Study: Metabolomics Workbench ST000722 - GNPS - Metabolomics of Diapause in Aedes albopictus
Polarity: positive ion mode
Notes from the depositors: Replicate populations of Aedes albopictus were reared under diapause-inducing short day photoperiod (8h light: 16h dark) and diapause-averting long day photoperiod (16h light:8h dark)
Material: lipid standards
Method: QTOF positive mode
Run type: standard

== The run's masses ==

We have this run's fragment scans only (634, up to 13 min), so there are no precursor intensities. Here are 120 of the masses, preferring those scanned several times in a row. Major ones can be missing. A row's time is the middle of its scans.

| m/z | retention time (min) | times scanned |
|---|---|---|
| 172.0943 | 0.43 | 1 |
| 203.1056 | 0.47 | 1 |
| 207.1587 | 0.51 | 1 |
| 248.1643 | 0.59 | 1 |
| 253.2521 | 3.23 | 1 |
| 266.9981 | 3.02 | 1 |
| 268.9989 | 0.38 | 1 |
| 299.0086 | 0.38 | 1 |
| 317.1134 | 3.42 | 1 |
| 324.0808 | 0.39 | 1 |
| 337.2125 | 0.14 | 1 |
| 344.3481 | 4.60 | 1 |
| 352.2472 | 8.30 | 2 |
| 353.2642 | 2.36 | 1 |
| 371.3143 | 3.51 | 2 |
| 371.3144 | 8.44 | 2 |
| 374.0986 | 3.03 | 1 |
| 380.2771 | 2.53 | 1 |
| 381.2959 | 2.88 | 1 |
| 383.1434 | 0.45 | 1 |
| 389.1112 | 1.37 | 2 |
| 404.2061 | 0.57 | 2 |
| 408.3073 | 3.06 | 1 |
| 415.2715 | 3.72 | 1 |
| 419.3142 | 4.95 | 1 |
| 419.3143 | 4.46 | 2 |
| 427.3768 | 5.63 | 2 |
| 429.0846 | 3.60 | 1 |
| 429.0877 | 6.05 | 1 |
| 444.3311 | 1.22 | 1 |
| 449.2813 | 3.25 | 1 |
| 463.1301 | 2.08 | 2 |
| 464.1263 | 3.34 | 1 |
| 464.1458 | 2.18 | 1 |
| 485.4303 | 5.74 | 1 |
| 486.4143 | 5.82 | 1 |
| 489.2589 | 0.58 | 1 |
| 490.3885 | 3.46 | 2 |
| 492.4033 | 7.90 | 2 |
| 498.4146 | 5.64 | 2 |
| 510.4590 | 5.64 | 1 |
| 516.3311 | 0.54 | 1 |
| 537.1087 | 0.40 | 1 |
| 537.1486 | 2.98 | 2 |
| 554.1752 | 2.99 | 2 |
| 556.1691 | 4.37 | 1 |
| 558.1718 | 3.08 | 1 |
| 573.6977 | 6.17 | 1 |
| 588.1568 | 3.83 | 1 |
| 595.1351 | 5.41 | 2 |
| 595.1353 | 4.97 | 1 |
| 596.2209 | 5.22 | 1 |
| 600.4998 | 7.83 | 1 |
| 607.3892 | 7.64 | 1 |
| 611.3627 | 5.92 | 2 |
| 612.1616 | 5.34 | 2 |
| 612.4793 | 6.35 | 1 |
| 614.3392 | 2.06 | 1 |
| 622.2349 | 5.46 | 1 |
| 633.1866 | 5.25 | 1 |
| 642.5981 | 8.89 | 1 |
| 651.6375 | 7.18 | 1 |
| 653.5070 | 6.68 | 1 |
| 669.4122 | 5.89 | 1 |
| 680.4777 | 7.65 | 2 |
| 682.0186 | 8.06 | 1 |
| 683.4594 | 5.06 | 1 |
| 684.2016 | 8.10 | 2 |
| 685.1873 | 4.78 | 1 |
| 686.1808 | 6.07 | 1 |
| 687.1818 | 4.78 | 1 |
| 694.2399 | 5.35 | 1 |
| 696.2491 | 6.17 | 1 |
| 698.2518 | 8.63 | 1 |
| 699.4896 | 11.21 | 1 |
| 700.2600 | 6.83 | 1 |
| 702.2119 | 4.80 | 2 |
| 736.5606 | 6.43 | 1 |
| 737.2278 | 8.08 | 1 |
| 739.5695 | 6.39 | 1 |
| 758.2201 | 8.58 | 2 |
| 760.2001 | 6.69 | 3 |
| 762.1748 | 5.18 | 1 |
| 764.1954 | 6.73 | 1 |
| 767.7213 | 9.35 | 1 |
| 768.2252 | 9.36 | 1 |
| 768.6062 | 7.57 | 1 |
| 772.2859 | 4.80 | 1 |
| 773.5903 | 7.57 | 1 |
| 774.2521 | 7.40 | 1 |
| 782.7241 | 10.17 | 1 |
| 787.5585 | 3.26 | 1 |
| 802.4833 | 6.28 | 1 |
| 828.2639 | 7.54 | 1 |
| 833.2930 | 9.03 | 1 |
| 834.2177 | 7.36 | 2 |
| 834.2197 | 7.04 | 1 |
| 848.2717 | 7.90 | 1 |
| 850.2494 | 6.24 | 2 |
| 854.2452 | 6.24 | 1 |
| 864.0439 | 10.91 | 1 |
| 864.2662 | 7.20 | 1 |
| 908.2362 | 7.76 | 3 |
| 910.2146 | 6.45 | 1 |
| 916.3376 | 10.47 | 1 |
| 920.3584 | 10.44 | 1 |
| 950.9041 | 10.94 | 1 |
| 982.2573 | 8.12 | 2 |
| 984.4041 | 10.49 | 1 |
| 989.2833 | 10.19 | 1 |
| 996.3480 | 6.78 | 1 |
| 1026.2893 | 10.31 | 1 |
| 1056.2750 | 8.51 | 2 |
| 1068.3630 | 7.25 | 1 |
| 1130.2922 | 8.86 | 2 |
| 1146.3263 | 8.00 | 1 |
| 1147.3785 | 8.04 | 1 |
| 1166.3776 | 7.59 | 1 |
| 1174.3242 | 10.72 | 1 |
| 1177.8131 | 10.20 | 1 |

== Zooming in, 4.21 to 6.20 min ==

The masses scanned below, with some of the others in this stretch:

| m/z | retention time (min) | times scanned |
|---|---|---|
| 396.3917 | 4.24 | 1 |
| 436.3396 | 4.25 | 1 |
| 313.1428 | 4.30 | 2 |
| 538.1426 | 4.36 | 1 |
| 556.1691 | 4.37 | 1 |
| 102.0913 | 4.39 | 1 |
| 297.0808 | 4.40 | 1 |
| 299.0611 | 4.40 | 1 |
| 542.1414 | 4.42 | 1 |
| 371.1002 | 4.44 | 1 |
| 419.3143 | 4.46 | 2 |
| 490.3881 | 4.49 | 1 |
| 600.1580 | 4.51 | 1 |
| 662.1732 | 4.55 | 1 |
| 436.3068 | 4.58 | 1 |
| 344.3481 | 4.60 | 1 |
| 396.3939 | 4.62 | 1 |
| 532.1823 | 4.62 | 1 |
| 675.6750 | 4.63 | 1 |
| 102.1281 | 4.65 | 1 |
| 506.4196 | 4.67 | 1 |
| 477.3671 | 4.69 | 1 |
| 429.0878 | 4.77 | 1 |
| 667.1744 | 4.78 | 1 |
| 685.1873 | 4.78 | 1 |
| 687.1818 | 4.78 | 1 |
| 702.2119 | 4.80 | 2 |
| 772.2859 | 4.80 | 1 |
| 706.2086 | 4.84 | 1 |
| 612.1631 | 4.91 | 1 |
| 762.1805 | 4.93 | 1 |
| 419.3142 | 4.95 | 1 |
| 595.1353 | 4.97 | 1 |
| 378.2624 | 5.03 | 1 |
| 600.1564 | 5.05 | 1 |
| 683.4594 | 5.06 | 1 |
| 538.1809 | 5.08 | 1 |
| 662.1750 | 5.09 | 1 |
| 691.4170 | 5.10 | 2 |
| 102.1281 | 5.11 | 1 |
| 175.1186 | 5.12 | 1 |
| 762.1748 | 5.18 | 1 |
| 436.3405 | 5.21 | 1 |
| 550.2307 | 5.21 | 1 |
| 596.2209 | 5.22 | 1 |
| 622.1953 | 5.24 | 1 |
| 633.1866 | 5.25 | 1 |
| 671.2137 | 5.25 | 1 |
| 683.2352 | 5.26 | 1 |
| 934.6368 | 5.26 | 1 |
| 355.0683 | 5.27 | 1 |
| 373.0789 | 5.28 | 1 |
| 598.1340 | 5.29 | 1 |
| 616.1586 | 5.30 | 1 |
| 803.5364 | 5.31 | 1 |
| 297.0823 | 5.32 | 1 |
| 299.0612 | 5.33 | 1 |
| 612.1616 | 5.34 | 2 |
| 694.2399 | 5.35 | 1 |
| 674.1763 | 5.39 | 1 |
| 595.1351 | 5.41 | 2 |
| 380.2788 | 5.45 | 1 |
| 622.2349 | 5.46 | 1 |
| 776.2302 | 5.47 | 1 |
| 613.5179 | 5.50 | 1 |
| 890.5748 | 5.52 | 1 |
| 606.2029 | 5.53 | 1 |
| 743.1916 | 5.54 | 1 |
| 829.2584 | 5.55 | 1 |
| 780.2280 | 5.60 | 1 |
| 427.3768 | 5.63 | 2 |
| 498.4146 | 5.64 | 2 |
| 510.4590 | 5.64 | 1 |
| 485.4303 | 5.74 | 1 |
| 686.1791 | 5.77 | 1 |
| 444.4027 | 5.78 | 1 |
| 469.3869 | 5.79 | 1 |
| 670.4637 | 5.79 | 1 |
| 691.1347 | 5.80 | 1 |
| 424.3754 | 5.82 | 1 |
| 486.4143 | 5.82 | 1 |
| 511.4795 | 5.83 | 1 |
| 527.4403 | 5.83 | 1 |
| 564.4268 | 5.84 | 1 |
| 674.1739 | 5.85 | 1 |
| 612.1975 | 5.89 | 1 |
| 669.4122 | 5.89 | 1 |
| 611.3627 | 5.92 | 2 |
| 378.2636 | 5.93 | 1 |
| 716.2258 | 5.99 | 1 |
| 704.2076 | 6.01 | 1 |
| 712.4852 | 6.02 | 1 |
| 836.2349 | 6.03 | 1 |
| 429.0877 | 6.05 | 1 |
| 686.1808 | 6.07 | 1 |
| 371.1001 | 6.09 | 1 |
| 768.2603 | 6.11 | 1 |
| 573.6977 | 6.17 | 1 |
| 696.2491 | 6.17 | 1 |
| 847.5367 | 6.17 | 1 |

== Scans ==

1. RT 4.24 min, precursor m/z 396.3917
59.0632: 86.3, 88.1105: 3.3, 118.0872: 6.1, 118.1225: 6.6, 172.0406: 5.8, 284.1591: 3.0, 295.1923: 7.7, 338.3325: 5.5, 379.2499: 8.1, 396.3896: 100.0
By mass alone: 118.1225 C6H16NO+, 118.0872 C5H12NO2+.

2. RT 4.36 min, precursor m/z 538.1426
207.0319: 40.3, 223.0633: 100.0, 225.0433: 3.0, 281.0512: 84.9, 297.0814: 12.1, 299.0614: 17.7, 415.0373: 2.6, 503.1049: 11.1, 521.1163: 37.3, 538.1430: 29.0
Mass differences fit NH3 to 521.1163, H2O + NH3 to 503.1049.

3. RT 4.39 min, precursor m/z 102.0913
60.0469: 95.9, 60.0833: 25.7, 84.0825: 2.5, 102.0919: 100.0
Tentative composition C5H12NO+.

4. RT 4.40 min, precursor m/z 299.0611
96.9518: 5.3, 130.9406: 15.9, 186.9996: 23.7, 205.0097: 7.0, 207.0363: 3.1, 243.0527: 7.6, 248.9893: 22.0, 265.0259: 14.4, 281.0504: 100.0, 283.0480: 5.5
Reads as siloxane background ion. Confidence 0.95.

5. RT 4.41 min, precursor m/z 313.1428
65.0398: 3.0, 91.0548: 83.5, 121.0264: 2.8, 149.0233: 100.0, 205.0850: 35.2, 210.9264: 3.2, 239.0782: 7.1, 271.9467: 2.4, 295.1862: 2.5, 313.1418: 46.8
Likely Benzyl butyl phthalate, CCCCOC(=O)c1ccccc1C(=O)OCc1ccccc1 or a close isomer (C19H20O4, [M+H]+). Confidence 0.81.
Fragment ions:
m/z 313.1418 C19H21O4+ precursor
m/z 205.0850 C12H13O3+
m/z 149.0233 C8H5O3+
m/z 91.0548 C7H7+
Chance of each structure for C19H20O4 [M+H]+:
Benzyl butyl phthalate, CCCCOC(=O)c1ccccc1C(=O)OCc1ccccc1, p=45%
something else, p=55%

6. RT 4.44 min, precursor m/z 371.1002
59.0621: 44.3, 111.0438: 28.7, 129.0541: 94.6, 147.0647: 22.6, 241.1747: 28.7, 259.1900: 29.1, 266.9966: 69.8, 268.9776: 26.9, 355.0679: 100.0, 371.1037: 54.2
Reads as siloxane background ion. Confidence 0.95.

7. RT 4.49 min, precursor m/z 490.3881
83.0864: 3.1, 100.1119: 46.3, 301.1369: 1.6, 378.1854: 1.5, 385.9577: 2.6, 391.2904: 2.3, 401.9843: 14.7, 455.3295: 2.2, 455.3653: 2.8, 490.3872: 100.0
Tentative composition C30H52NO4+. Confidence 0.56.
Fragment ions:
m/z 490.3872 C30H52NO4+ precursor
m/z 100.1119 C6H14N+
m/z 83.0864 C6H11+

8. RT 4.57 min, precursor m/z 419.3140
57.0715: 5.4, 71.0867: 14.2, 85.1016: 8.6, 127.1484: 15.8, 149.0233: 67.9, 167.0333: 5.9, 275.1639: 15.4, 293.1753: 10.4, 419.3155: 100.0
Composition C26H43O4+; not identified further. Confidence 0.99.
Fragment ions:
m/z 419.3155 C26H43O4+ precursor
m/z 293.1753 C17H25O4+
m/z 275.1639 C17H23O3+
m/z 167.0333 C8H7O4+
m/z 149.0233 C8H5O3+
m/z 127.1484 C9H19+
m/z 85.1016 C6H13+

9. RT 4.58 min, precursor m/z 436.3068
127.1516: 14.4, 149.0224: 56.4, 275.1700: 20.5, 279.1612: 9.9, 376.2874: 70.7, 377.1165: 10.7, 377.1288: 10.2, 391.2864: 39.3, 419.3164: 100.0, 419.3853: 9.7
Mass differences fit CH3NO to 391.2864, C2H4O2 to 376.2874.

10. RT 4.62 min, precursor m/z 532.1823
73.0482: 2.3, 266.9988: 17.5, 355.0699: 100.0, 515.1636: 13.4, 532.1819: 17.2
Reads as siloxane background ion. Confidence 0.95.

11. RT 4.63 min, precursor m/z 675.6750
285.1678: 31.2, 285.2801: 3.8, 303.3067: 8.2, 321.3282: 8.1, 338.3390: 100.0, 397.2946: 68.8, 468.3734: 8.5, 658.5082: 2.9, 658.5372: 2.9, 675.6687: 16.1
Tentative composition C44H87N2O2+. This scan alone may not settle the call. Confidence 0.90.
Fragment ions:
m/z 675.6687 C44H87N2O2+ precursor
m/z 338.3390 C22H44NO+
m/z 321.3282 C21H41N2+

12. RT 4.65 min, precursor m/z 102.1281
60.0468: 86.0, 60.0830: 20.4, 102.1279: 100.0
Tentative composition C6H16N+.

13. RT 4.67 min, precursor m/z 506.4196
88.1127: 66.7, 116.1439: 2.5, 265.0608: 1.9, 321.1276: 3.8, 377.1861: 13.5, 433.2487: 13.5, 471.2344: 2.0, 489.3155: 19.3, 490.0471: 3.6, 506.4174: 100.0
By mass alone: 88.1127 C5H14N+. Candidate ion formulas, none certain: C31H56NO4+ 0.20.

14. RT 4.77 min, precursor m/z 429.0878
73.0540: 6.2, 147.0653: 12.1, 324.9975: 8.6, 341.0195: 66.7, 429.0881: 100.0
Reads as siloxane background ion. Confidence 0.95.

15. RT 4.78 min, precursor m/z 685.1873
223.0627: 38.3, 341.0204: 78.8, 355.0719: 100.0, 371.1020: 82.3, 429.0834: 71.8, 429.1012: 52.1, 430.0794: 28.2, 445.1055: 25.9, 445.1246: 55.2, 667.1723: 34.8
Reads as siloxane background ion. This scan alone may not settle the call. Confidence 0.93.

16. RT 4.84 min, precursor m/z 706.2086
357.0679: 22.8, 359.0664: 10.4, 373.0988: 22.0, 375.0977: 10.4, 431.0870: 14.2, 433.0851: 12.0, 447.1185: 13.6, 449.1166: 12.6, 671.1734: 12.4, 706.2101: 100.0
Mass differences fit H2O + NH3 to 671.1734.

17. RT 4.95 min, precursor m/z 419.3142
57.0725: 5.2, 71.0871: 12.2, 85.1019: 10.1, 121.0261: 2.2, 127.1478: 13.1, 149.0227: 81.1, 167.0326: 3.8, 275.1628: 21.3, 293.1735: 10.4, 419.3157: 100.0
Likely Diisononyl phthalate, CC(C)CCCCCCOC(=O)c1ccccc1C(=O)OCCCCCCC(C)C or a close isomer (C26H42O4, [M+H]+). Confidence 0.76.
Fragment ions:
m/z 419.3157 C26H43O4+ precursor
m/z 293.1735 C17H25O4+
m/z 275.1628 C17H23O3+
m/z 167.0326 C8H7O4+
m/z 149.0227 C8H5O3+
m/z 127.1478 C9H19+
m/z 85.1019 C6H13+

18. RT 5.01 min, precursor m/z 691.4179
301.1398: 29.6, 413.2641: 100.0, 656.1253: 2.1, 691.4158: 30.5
Tentative composition C40H60NaO8+. This scan alone may not settle the call. Confidence 0.66.
Fragment ions:
m/z 691.4158 C40H60NaO8+ precursor
m/z 413.2641 C24H38NaO4+
m/z 301.1398 C16H22NaO4+

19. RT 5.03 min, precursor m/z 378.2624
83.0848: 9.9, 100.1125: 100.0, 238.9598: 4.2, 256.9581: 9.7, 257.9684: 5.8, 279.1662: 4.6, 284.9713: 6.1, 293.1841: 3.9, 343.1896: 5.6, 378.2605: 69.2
Tentative composition C22H36NO4+. Confidence 0.58.
Fragment ions:
m/z 378.2605 C22H36NO4+ precursor
m/z 100.1125 C6H14N+
m/z 83.0848 C6H11+
Chance of each structure for C22H35NO4 [M+H]+:
CCCCCCCCOC(=O)c1ccccc1C(=O)OCCN(CC)CC, p=16%
something else, p=84%

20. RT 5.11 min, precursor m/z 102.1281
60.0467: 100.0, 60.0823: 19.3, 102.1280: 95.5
Tentative composition C6H16N+.

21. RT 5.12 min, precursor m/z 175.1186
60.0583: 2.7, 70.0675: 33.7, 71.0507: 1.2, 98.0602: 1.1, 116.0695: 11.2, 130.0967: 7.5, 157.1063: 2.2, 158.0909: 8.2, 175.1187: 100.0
Composition C6H15N4O2+; not identified further. This scan alone may not settle the call.

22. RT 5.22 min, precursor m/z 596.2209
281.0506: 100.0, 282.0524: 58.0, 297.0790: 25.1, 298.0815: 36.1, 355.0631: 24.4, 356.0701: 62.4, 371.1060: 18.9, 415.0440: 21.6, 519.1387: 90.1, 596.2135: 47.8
Reads as siloxane background ion. This scan alone may not settle the call. Confidence 0.88.

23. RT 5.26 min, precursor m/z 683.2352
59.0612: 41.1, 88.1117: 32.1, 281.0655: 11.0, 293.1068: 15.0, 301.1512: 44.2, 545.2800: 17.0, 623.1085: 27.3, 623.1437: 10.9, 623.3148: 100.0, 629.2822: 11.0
By mass alone: 88.1117 C5H14N+, 59.0612 C2H7N2+.

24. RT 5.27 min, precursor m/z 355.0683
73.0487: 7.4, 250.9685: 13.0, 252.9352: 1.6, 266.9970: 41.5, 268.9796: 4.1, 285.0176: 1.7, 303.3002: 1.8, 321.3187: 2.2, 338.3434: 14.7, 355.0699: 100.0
Reads as siloxane background ion. Confidence 0.95.

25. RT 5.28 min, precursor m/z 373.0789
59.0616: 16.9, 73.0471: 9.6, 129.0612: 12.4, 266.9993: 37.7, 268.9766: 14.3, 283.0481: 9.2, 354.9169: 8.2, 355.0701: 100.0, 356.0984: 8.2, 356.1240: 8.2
Mass differences fit H2O to 355.0701.

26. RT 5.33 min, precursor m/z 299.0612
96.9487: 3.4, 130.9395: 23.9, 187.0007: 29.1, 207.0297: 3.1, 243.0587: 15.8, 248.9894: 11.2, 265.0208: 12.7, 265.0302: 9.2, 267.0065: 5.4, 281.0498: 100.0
Reads as siloxane background ion. Confidence 0.95.

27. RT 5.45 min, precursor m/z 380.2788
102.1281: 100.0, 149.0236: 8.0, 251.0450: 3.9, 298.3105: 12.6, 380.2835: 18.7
Candidate ion formulas, none certain: C22H38NO4+ 0.75. Assuming C22H38NO4+: fragment formulas: 149.0236 C8H5O3+, 102.1281 C6H16N+.

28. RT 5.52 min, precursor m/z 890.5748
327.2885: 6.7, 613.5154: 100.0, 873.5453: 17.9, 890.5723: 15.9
C46H85NO13P+; most likely C46H81O13P as [M+NH4]+. No structure assigned. Confidence 0.99.
Fragment ions:
m/z 890.5723 C46H85NO13P+ precursor
m/z 873.5453 C46H82O13P+ loss of NH3
m/z 613.5154 C40H69O4+
m/z 327.2885 C20H39O3+

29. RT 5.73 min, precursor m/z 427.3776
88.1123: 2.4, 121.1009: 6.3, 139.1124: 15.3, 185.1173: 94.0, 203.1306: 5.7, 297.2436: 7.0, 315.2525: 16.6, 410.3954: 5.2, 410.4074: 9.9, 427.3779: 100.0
C26H51O4+; most likely C26H50O4 as [M+H]+. No structure assigned. Confidence 0.99. Class: Fatty Acyls.
Fragment ions:
m/z 427.3779 C26H51O4+ precursor
m/z 315.2525 C18H35O4+
m/z 297.2436 C18H33O3+
m/z 185.1173 C10H17O3+
m/z 139.1124 C9H15O+
m/z 121.1009 C9H13+

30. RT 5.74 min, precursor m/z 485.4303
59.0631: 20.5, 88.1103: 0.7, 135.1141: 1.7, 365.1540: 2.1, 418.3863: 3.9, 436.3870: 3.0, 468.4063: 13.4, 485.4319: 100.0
Composition C28H57N2O4+; not identified further. This ion alone may not settle the call.

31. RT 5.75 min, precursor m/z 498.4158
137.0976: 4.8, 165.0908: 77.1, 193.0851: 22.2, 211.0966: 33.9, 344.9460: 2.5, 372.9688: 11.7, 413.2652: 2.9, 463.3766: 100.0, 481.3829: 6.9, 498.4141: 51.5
C29H56NO5+; most likely C29H52O5 as [M+NH4]+. No structure assigned. Confidence 0.98.
Fragment ions:
m/z 498.4141 C29H56NO5+ precursor
m/z 463.3766 C29H51O4+ loss of H2O + NH3
m/z 211.0966 C11H15O4+
m/z 193.0851 C11H13O3+
m/z 165.0908 C10H13O2+

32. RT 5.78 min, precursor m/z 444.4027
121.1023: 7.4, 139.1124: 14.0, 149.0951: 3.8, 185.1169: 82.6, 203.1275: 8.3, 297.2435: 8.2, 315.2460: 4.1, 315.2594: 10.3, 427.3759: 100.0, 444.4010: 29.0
C26H54NO4+; most likely C26H50O4 as [M+NH4]+. No structure assigned. Confidence 0.99.
Fragment ions:
m/z 444.4010 C26H54NO4+ precursor
m/z 427.3759 C26H51O4+ loss of NH3
m/z 203.1275 C10H19O4+
m/z 185.1169 C10H17O3+
m/z 139.1124 C9H15O+

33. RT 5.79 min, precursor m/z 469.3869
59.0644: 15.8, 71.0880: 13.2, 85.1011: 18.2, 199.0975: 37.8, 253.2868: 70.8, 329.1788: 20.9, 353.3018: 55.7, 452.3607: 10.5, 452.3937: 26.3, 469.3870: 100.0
Composition C28H53O5+; not identified further. This ion alone may not settle the call.

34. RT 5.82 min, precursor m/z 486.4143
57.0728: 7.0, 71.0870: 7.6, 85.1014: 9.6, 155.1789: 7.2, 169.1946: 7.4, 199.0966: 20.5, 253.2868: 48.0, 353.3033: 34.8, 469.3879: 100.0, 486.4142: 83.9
C28H56NO5+; most likely C28H52O5 as [M+NH4]+. No structure assigned. Confidence 0.97.
Fragment ions:
m/z 486.4142 C28H56NO5+ precursor
m/z 469.3879 C28H53O5+ loss of NH3
m/z 353.3033 C22H41O3+
m/z 253.2868 C18H37+
m/z 199.0966 C10H15O4+
m/z 169.1946 C12H25+
m/z 155.1789 C11H23+
m/z 85.1014 C6H13+

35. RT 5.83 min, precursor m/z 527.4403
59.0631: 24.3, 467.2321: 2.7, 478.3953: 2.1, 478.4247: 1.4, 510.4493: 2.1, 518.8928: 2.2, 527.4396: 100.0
Composition C30H59N2O5+; not identified further. This ion alone may not settle the call.

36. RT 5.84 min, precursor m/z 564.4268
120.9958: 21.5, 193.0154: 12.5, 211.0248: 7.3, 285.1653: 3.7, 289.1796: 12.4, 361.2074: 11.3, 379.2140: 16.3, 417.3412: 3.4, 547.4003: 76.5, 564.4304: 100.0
[M+NH4]+ of C30H58O6S; a weak lead is Propanoic acid, 3,3'-sulfonylbis-, didodecyl ester, CCCCCCCCCCCCOC(=O)CCS(=O)(=O)CCC(=O)OCCCCCCCCCCCC or something close to it. Confidence 0.60.
Fragment ions:
m/z 564.4304 C30H62NO6S+ precursor
m/z 547.4003 C30H59O6S+ loss of NH3
m/z 379.2140 C18H35O6S+
m/z 289.1796 C18H25O3+
m/z 193.0154 C6H9O5S+
m/z 120.9958 C3H5O3S+

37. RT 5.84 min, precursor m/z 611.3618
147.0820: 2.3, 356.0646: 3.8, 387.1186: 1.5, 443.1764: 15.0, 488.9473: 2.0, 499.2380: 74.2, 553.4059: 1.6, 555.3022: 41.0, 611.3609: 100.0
Tentative composition C40H52O3P+. Confidence 0.66.
Fragment ions:
m/z 611.3609 C40H52O3P+ precursor
m/z 555.3022 C36H44O3P+ loss of C4H8
m/z 499.2380 C32H36O3P+
m/z 443.1764 C28H28O3P+
Chance of each structure for C40H51O3P [M+H]+:
CC(C)(C)c1ccc(OP(Oc2ccc(-c3ccccc3)cc2)Oc2ccc(C(C)(C)C)cc2C(C)(C)C)c(C(C)(C)C)c1 (in silico), p=10%
something else, p=90%

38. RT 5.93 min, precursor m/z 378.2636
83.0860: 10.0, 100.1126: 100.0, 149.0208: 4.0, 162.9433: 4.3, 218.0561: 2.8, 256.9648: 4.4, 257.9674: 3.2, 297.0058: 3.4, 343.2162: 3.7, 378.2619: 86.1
Tentative composition C22H36NO4+. This spectrum alone may not be enough to confirm it. Confidence 0.65.
Fragment ions:
m/z 378.2619 C22H36NO4+ precursor
m/z 100.1126 C6H14N+
m/z 83.0860 C6H11+
Chance of each structure for C22H35NO4 [M+H]+:
CCCCCCCCOC(=O)c1ccccc1C(=O)OCCN(CC)CC, p=10%
something else, p=90%

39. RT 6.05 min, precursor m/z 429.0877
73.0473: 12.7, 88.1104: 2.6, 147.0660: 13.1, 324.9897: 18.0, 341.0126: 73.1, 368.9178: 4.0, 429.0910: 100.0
Reads as siloxane background ion. Confidence 0.95.

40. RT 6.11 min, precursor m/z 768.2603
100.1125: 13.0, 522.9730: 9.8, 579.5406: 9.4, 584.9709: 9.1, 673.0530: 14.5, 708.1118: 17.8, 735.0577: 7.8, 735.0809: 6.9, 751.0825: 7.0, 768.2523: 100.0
By mass alone: 100.1125 C6H14N+.

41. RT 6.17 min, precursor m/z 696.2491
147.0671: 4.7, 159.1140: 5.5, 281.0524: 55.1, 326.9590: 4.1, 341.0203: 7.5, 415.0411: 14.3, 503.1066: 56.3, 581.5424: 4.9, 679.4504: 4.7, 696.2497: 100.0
Reads as siloxane background ion. Confidence 0.95.

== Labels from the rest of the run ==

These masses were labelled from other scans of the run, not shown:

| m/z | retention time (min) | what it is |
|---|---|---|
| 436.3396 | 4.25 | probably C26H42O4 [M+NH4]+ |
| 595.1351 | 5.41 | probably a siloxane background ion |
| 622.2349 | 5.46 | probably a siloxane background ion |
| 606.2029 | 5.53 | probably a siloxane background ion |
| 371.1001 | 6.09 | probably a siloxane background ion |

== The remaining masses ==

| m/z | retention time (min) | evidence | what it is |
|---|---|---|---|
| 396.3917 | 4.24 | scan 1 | unknown |
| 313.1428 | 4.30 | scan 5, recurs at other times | likely Benzyl butyl phthalate or an isomer, C19H20O4 [M+H]+, usually a lab contaminant (perhaps background, or a peak's tail) |
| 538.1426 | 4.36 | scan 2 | unknown |
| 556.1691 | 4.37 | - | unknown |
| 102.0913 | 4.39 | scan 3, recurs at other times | tentatively C5H12NO+ (perhaps background, or a peak's tail) |
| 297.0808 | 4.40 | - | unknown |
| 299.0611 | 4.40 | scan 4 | probably a siloxane background ion |
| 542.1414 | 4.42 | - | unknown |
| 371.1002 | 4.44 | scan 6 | probably a siloxane background ion |
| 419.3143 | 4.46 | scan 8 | C26H43O4+ |
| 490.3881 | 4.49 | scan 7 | tentatively C30H52NO4+ |
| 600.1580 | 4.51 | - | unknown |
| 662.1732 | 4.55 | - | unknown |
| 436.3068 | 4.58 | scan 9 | unknown |
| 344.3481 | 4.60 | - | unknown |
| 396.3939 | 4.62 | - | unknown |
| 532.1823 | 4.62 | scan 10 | probably a siloxane background ion |
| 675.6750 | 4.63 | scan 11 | tentatively C44H87N2O2+ |
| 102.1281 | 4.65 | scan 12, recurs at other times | tentatively C6H16N+ (perhaps background, or a peak's tail) |
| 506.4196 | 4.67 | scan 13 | unknown |
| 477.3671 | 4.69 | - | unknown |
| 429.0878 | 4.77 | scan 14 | probably a siloxane background ion |
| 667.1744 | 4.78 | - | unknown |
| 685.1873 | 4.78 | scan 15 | probably a siloxane background ion |
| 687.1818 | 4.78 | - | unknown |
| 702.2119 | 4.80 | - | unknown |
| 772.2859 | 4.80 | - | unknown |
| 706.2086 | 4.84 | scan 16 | unknown |
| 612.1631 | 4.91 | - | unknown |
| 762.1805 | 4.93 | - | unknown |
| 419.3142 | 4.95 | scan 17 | likely Diisononyl phthalate or an isomer, C26H42O4 [M+H]+, usually a lab contaminant |
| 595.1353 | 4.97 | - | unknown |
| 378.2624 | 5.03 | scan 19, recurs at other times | tentatively C22H36NO4+ (perhaps background, or a peak's tail) |
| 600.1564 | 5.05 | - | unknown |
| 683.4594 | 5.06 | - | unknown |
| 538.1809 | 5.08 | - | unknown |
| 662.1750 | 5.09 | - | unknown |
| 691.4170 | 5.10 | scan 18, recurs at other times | tentatively C40H60NaO8+ (perhaps background, or a peak's tail) |
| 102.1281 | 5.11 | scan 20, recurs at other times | tentatively C6H16N+ (perhaps background, or a peak's tail) |
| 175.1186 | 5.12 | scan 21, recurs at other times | probably C6H15N4O2+ (perhaps background, or a peak's tail) |
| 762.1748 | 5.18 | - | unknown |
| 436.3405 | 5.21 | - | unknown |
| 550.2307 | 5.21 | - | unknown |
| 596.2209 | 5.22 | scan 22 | probably a siloxane background ion |
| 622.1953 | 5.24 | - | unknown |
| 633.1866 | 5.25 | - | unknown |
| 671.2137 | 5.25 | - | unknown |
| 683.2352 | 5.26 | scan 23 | unknown |
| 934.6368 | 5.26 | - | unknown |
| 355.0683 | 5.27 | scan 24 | probably a siloxane background ion |
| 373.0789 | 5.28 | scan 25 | unknown |
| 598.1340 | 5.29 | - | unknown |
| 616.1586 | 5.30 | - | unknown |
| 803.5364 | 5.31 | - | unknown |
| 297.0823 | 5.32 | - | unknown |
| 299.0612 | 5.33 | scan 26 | probably a siloxane background ion |
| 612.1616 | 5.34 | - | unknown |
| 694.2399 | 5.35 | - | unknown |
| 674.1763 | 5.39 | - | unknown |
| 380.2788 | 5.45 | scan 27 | unknown |
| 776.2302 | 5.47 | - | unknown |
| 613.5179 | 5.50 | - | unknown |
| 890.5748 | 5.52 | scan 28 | probably C46H81O13P [M+NH4]+ |
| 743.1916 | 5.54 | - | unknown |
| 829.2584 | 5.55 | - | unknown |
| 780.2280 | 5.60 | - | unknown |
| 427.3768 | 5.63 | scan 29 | probably C26H50O4 [M+H]+ |
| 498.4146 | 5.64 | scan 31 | probably C29H52O5 [M+NH4]+ |
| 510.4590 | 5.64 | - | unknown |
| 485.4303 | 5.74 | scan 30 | probably C28H57N2O4+ |
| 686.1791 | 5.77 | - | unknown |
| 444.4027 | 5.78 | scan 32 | probably C26H50O4 [M+NH4]+ |
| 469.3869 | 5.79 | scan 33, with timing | probably [M+H]+ of the molecule that gives 486.4143 (C28H52O5) |
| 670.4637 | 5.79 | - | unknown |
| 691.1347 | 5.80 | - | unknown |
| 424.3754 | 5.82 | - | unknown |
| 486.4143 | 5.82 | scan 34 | probably C28H52O5 [M+NH4]+ |
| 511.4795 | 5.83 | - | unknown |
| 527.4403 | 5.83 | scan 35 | probably C30H59N2O5+ |
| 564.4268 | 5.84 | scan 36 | tentatively Propanoic acid, 3,3'-sulfonylbis-, didodecyl ester or an isomer, C30H58O6S [M+NH4]+, usually a lab contaminant |
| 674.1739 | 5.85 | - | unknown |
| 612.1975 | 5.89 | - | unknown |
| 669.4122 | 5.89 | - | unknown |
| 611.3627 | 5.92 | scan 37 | tentatively C40H52O3P+ |
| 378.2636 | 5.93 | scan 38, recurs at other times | tentatively C22H36NO4+ (perhaps background, or a peak's tail) |
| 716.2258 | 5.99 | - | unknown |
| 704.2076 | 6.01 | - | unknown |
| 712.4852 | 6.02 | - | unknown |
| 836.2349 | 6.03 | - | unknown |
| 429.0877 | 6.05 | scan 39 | probably a siloxane background ion |
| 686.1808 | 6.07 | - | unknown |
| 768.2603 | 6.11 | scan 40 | unknown |
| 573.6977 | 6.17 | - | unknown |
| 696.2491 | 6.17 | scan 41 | probably a siloxane background ion |
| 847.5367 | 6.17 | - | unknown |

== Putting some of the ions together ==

- At 5.82 min, 2 masses probably come from one molecule, C28H52O5: 486.4143 [M+NH4]+ and 469.3869 [M+H]+.